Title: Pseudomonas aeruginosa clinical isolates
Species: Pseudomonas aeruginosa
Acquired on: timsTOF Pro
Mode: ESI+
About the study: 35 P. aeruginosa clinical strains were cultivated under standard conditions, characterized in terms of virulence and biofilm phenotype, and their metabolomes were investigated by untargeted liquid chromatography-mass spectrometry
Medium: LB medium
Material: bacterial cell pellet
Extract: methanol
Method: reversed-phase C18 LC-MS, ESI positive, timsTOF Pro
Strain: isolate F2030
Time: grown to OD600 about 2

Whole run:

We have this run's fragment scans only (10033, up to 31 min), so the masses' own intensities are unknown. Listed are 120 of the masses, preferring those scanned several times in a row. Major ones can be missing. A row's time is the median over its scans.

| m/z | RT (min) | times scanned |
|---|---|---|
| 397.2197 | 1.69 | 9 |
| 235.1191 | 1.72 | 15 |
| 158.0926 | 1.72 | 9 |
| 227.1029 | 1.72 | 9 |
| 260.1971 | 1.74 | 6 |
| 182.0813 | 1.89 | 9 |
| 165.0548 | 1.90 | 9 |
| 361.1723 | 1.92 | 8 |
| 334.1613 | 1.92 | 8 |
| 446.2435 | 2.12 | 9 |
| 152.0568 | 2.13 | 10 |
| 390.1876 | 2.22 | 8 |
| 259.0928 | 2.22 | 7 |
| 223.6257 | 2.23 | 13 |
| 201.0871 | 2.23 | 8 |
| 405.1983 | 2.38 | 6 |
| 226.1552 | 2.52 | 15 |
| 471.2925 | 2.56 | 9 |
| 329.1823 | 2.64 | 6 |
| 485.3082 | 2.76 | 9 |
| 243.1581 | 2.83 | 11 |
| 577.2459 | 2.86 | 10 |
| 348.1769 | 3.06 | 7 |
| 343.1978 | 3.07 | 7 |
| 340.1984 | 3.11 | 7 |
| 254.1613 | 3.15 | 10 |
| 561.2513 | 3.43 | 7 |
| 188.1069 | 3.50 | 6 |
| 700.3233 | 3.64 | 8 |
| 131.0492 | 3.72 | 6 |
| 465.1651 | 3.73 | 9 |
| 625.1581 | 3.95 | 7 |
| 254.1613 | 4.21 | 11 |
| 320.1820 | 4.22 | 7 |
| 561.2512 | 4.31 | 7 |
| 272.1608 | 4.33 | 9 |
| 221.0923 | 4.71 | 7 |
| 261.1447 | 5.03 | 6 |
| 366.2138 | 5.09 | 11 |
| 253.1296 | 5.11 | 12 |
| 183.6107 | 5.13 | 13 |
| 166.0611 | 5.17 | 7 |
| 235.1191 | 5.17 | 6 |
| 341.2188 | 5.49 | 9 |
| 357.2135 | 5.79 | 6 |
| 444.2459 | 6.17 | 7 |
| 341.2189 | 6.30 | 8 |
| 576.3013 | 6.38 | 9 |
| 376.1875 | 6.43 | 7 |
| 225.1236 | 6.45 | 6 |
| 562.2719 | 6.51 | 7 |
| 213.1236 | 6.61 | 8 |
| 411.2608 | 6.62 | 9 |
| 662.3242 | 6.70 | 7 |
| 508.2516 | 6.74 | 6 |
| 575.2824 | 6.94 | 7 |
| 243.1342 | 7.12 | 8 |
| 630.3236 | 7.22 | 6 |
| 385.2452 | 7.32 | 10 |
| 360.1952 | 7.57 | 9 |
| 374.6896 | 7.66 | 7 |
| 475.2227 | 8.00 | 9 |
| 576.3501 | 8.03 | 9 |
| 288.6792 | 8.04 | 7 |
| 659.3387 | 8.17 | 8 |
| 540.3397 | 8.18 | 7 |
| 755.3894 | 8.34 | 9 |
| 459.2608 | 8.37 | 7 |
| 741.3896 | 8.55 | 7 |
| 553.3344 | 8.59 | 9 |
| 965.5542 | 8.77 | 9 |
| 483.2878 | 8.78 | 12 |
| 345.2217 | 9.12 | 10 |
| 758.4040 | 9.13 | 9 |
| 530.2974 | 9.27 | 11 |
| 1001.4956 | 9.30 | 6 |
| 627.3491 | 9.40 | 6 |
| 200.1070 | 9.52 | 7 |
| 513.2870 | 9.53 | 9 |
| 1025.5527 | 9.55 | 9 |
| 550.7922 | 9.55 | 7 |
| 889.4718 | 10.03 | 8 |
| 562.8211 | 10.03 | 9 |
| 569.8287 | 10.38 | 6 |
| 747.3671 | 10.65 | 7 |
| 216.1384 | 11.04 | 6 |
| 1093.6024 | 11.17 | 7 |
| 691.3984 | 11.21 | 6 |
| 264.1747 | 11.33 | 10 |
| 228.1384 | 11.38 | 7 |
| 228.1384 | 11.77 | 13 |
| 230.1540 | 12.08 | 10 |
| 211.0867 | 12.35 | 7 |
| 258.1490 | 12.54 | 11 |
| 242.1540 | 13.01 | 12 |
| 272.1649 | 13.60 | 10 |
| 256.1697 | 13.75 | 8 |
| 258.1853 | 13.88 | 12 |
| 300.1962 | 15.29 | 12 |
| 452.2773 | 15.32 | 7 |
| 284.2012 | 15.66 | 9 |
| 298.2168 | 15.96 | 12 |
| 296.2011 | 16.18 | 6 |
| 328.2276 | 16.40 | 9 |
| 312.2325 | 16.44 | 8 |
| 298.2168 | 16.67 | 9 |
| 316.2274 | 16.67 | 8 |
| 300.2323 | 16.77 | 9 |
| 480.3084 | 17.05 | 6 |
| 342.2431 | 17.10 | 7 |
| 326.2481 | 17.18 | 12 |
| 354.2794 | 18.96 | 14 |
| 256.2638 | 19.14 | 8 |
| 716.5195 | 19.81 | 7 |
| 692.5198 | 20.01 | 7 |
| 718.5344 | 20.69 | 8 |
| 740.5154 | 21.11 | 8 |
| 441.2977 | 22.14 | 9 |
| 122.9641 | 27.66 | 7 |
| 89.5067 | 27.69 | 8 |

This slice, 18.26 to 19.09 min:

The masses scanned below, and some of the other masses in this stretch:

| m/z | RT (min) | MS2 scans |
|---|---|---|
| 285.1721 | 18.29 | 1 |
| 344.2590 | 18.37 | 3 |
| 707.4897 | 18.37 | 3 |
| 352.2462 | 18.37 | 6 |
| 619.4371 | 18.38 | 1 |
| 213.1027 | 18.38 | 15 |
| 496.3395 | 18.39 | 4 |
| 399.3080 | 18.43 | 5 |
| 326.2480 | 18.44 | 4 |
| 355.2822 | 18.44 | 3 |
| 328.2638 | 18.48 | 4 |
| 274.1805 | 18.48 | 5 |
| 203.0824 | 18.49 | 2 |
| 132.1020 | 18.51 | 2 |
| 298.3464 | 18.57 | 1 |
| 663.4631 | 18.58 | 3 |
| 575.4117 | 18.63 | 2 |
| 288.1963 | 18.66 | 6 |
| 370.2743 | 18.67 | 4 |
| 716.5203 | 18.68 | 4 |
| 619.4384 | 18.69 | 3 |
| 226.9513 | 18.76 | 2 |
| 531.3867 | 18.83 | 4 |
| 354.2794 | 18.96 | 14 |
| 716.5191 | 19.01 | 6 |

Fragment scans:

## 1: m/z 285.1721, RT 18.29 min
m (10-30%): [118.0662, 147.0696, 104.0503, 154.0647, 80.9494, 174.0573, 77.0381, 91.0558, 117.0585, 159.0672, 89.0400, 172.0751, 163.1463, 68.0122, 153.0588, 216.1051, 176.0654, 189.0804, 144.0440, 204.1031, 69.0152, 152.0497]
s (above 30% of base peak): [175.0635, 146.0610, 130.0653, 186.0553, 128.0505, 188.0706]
Fragments with one fitting formula: 130.0653 C9H8N+, 77.0381 C6H5+. Often a marker: 130.0653 (indole methylene); isomers are possible.

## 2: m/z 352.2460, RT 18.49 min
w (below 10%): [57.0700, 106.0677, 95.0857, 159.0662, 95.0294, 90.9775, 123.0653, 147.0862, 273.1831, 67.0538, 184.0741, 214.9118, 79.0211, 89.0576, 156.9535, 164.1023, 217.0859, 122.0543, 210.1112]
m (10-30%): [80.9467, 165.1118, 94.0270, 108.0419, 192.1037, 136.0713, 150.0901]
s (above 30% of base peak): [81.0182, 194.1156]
Ion C18H35NNaO4+, likely [M+Na]+ of C18H35NO4; structure open.
Peaks:
  210.1112 = C9H17NNaO3+
  194.1156 = C9H17NNaO2+
  165.1118 = C7H17O4+
  159.0662 = C7H11O4+
  123.0653 = C4H11O4+
  108.0419 = C4H7NNaO+
  95.0857 = C7H11+
  94.0270 = C3H5NNaO+
  67.0538 = C5H7+
  57.0700 = C4H9+
Possible structures for C18H35NO4 [M+Na]+ (probability):
  0.19 CCCCCCCCC1OOC(CCCCCCCC(N)=O)O1 (in silico)
  0.81 something else

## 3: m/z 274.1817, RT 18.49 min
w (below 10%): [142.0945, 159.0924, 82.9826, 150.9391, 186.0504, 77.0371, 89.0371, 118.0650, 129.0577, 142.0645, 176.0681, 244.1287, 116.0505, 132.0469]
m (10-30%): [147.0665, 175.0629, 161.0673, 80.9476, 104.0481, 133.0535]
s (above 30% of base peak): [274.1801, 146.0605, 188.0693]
Ion formula C17H24NO2+; adduct and structure open. A better scan would help confirm this.

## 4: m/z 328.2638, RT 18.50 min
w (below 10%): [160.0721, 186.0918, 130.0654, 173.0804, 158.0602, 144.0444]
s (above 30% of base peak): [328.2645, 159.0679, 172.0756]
Tentatively 2-Tridecyl-1H-quinolin-4-one, CCCCCCCCCCCCCc1cc(=O)c2ccccc2[nH]1 or a related isomer (C22H33NO, [M+H]+).
Peaks:
  328.2645 = C22H34NO+ precursor
  186.0918 = C12H12NO+
  172.0756 = C11H10NO+
  159.0679 = C10H9NO+•
  158.0602 = C10H8NO+
  144.0444 = C9H6NO+
  130.0654 = C9H8N+

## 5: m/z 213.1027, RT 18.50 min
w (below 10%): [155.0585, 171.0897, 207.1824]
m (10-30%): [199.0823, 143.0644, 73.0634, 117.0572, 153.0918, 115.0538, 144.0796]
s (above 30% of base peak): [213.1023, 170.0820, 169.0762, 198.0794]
Ion C13H13N2O+, likely [M+H]+ of C13H12N2O; structure open. A better scan would help confirm this.
Peaks:
  213.1023 = C13H13N2O+ precursor
  198.0794 = C12H10N2O+•
  169.0762 = C11H9N2+ loss of C2H4O
  117.0572 = C8H7N+•
  115.0538 = C9H7+ loss of C4H6N2O
Possible structures for C13H12N2O [M+H]+ (probability):
  0.39 Harmine, COc1ccc2c(c1)[nH]c1c(C)nccc12
  0.07 6-Methoxyharman, COc1ccc2[nH]c3c(C)nccc3c2c1
  0.54 something else

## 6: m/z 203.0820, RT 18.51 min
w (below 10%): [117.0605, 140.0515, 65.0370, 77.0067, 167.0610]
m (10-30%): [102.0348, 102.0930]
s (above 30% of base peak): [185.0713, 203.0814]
Likely Vasicinone, O=c1c2ccccc2nc2n1CCC2O (C11H10N2O2, [M+H]+). A better scan would help confirm this.
Peaks:
  203.0814 = C11H11N2O2+ precursor
  185.0713 = C11H9N2O+ loss of H2O
  167.0610 = C11H7N2+ loss of 2 H2O
  102.0348 = C7H4N+
Possible structures for C11H10N2O2 [M+H]+ (probability):
  0.80 Vasicinone, O=c1c2ccccc2nc2n1CCC2O
  0.20 something else

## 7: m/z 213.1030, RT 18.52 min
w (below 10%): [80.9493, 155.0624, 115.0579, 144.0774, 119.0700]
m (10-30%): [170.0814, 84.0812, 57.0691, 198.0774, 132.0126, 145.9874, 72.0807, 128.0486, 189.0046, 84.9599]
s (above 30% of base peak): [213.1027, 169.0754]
Ion C13H13N2O+, likely [M+H]+ of C13H12N2O; structure open.

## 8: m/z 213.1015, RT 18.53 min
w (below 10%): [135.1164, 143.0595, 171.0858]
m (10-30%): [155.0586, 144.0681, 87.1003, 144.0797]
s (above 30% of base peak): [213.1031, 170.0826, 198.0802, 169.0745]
Ion formula C13H13N2O+; adduct and structure open. A better scan would help confirm this.

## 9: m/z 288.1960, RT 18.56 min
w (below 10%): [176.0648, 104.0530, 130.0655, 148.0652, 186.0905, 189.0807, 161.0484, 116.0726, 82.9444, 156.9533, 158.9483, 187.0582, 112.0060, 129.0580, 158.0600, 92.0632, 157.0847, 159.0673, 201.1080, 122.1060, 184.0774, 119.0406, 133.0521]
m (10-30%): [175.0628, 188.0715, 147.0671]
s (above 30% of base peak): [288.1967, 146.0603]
Ion formula C18H26NO2+; adduct and structure open. A better scan would help confirm this.
Peaks:
  288.1967 = C18H26NO2+ precursor
  188.0715 = C11H10NO2+
  186.0905 = C12H12NO+
  175.0628 = C10H9NO2+•
  158.0600 = C10H8NO+
  147.0671 = C9H9NO+•
  146.0603 = C9H8NO+
  130.0655 = C9H8N+

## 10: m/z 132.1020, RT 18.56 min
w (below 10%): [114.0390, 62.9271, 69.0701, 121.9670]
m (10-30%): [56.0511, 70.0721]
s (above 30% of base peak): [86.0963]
Tentatively Isoleucine, CCC(C)C(N)C(=O)O or a related isomer (C6H13NO2, [M+H]+).
Peaks:
  86.0963 = C5H12N+ loss of CH2O2
  69.0701 = C5H9+ loss of CH5NO2

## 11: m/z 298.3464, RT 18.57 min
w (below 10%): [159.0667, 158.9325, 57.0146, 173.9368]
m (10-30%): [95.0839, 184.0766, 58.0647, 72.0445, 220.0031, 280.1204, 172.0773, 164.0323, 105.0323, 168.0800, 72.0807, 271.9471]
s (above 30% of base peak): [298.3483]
Fragments with one fitting formula: 72.0807 C4H10N+, 72.0445 C3H6NO+, 58.0647 C3H8N+.

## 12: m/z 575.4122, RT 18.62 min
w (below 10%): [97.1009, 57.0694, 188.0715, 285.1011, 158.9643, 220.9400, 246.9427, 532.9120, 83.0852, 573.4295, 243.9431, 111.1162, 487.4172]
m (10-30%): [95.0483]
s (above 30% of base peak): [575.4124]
Fragments with one fitting formula: 97.1009 C7H13+, 83.0852 C6H11+, 57.0694 C4H9+.

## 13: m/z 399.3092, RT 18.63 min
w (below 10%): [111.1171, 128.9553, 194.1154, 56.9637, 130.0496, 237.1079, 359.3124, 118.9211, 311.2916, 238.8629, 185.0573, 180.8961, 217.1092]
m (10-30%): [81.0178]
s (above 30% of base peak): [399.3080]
Fragments with one fitting formula: 130.0496 C5H8NO3+, 111.1171 C8H15+.

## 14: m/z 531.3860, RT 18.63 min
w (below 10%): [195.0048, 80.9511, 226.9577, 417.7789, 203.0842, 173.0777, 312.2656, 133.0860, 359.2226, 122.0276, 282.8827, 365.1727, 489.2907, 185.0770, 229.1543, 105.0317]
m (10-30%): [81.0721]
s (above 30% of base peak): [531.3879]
Best ion formula, uncertain: C27H56NaO8+. Another ion of the same compound would help confirm this.

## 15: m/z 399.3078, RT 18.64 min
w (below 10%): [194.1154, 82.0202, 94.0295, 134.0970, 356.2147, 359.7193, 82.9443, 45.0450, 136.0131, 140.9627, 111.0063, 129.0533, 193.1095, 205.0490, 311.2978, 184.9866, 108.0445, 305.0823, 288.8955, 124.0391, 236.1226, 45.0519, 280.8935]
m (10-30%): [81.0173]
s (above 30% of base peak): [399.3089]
Fragments with one fitting formula: 134.0970 C9H12N+, 124.0391 C6H6NO2+, 108.0445 C6H6NO+.

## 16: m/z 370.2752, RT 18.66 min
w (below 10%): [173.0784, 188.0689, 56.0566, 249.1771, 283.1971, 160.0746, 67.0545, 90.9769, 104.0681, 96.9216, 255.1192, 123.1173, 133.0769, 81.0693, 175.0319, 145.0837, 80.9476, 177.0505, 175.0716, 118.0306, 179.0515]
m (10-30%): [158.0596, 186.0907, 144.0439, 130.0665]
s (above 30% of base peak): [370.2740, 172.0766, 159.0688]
Ion formula C24H36NO2+; adduct and structure open. A better scan would help confirm this.
Peaks:
  370.2740 = C24H36NO2+ precursor
  186.0907 = C12H12NO+
  172.0766 = C11H10NO+
  159.0688 = C10H9NO+•
  158.0596 = C10H8NO+
  144.0439 = C9H6NO+
  123.1173 = C9H15+
  81.0693 = C6H9+
  67.0545 = C5H7+

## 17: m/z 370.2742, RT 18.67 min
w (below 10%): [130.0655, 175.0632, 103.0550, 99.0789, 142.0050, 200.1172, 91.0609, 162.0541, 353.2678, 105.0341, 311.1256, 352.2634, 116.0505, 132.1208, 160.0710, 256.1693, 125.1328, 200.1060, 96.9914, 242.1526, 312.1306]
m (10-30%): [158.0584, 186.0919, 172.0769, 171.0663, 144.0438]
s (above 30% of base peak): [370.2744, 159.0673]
Ion formula C24H36NO2+; adduct and structure open. A better scan would help confirm this.
Peaks:
  370.2744 = C24H36NO2+ precursor
  352.2634 = C24H34NO+ loss of H2O
  256.1693 = C17H22NO+
  186.0919 = C12H12NO+
  175.0632 = C10H9NO2+•
  162.0541 = C9H8NO2+
  159.0673 = C10H9NO+•
  144.0438 = C9H6NO+
  130.0655 = C9H8N+
  125.1328 = C9H17+
  116.0505 = C8H6N+
  105.0341 = C7H5O+
  103.0550 = C8H7+

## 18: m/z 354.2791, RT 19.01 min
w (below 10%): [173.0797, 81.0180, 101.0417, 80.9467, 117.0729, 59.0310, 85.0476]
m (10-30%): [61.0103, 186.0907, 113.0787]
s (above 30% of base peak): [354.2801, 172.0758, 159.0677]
Ion C24H36NO+, likely [M+H]+ of C24H35NO; structure open.
Peaks:
  354.2801 = C24H36NO+ precursor
  186.0907 = C12H12NO+
  172.0758 = C11H10NO+
  159.0677 = C10H9NO+•
Possible structures for C24H35NO [M+H]+ (probability):
  0.14 CCCCCCCCC=CCCCCCc1cc(=O)c2ccccc2[nH]1 (in silico)
  0.86 something else

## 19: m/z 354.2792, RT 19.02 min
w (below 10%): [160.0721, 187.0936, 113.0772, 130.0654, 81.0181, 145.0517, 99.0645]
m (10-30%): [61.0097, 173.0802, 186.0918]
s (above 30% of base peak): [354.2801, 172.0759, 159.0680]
Ion C24H36NO+, likely [M+H]+ of C24H35NO; structure open.
Peaks:
  354.2801 = C24H36NO+ precursor
  186.0918 = C12H12NO+
  172.0759 = C11H10NO+
  159.0680 = C10H9NO+•
  130.0654 = C9H8N+
Possible structures for C24H35NO [M+H]+ (probability):
  0.14 CCCCCCCCC=CCCCCCc1cc(=O)c2ccccc2[nH]1 (in silico)
  0.86 something else

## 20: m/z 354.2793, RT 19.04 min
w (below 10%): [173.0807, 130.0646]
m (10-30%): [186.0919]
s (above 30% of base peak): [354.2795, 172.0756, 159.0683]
Ion C24H36NO+, likely [M+H]+ of C24H35NO; structure open.
Peaks:
  354.2795 = C24H36NO+ precursor
  186.0919 = C12H12NO+
  172.0756 = C11H10NO+
  159.0683 = C10H9NO+•
  130.0646 = C9H8N+
Possible structures for C24H35NO [M+H]+ (probability):
  0.12 CCCCCCCCC=CCCCCCc1cc(=O)c2ccccc2[nH]1 (in silico)
  0.88 something else

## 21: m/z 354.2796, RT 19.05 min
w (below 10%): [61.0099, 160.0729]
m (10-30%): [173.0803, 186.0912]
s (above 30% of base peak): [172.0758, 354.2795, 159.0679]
Ion C24H36NO+, likely [M+H]+ of C24H35NO; structure open.
Peaks:
  354.2795 = C24H36NO+ precursor
  186.0912 = C12H12NO+
  172.0758 = C11H10NO+
  159.0679 = C10H9NO+•
Possible structures for C24H35NO [M+H]+ (probability):
  0.12 CCCCCCCCC=CCCCCCc1cc(=O)c2ccccc2[nH]1 (in silico)
  0.88 something else

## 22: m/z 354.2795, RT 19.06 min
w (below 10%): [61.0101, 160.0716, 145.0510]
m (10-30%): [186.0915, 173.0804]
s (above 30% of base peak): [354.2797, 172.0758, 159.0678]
Ion C24H36NO+, likely [M+H]+ of C24H35NO; structure open.
Peaks:
  354.2797 = C24H36NO+ precursor
  186.0915 = C12H12NO+
  172.0758 = C11H10NO+
  159.0678 = C10H9NO+•
Possible structures for C24H35NO [M+H]+ (probability):
  0.12 CCCCCCCCC=CCCCCCc1cc(=O)c2ccccc2[nH]1 (in silico)
  0.88 something else

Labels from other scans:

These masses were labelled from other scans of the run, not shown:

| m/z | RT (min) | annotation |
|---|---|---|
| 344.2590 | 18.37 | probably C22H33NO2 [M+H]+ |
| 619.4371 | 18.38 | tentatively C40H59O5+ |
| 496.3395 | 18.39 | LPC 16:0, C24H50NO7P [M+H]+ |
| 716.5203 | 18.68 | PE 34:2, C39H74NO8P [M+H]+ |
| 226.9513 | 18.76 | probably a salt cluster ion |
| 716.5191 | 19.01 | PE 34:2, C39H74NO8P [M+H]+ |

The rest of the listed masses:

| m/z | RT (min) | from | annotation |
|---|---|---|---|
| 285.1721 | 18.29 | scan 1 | no label |
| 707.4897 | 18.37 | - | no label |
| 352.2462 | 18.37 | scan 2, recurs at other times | probably C18H35NO4 [M+Na]+ (perhaps background, or a peak's tail) |
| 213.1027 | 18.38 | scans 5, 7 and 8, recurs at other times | probably C13H12N2O [M+H]+ (perhaps background, or a peak's tail) |
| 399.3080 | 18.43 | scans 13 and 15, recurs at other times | no label (perhaps background, or a peak's tail) |
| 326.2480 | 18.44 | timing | probably [M+H-H2O]+ of the molecule that gives 344.2590 (C22H33NO2) |
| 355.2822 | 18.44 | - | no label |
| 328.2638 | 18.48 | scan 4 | tentatively 2-Tridecyl-1H-quinolin-4-one or an isomer, C22H33NO [M+H]+ |
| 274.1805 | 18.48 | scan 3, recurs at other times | probably C17H24NO2+ (perhaps background, or a peak's tail) |
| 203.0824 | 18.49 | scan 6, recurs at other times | likely Vasicinone, C11H10N2O2 [M+H]+ (perhaps background, or a peak's tail) |
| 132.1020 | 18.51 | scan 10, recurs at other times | tentatively Isoleucine or an isomer, C6H13NO2 [M+H]+ (perhaps background, or a peak's tail) |
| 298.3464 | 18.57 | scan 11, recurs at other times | no label (perhaps background, or a peak's tail) |
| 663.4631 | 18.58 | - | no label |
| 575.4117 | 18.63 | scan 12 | no label |
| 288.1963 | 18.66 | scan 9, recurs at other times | probably C18H26NO2+ (perhaps background, or a peak's tail) |
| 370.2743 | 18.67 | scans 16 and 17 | probably C24H36NO2+ |
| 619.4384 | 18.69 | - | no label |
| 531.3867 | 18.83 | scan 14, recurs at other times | tentatively C27H56NaO8+ (perhaps background, or a peak's tail) |
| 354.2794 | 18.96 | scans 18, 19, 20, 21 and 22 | probably C24H35NO [M+H]+ |

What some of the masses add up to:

- At 18.37 min, 2 masses probably come from one molecule, C22H33NO2: 344.2590 [M+H]+ and 326.2480 [M+H-H2O]+.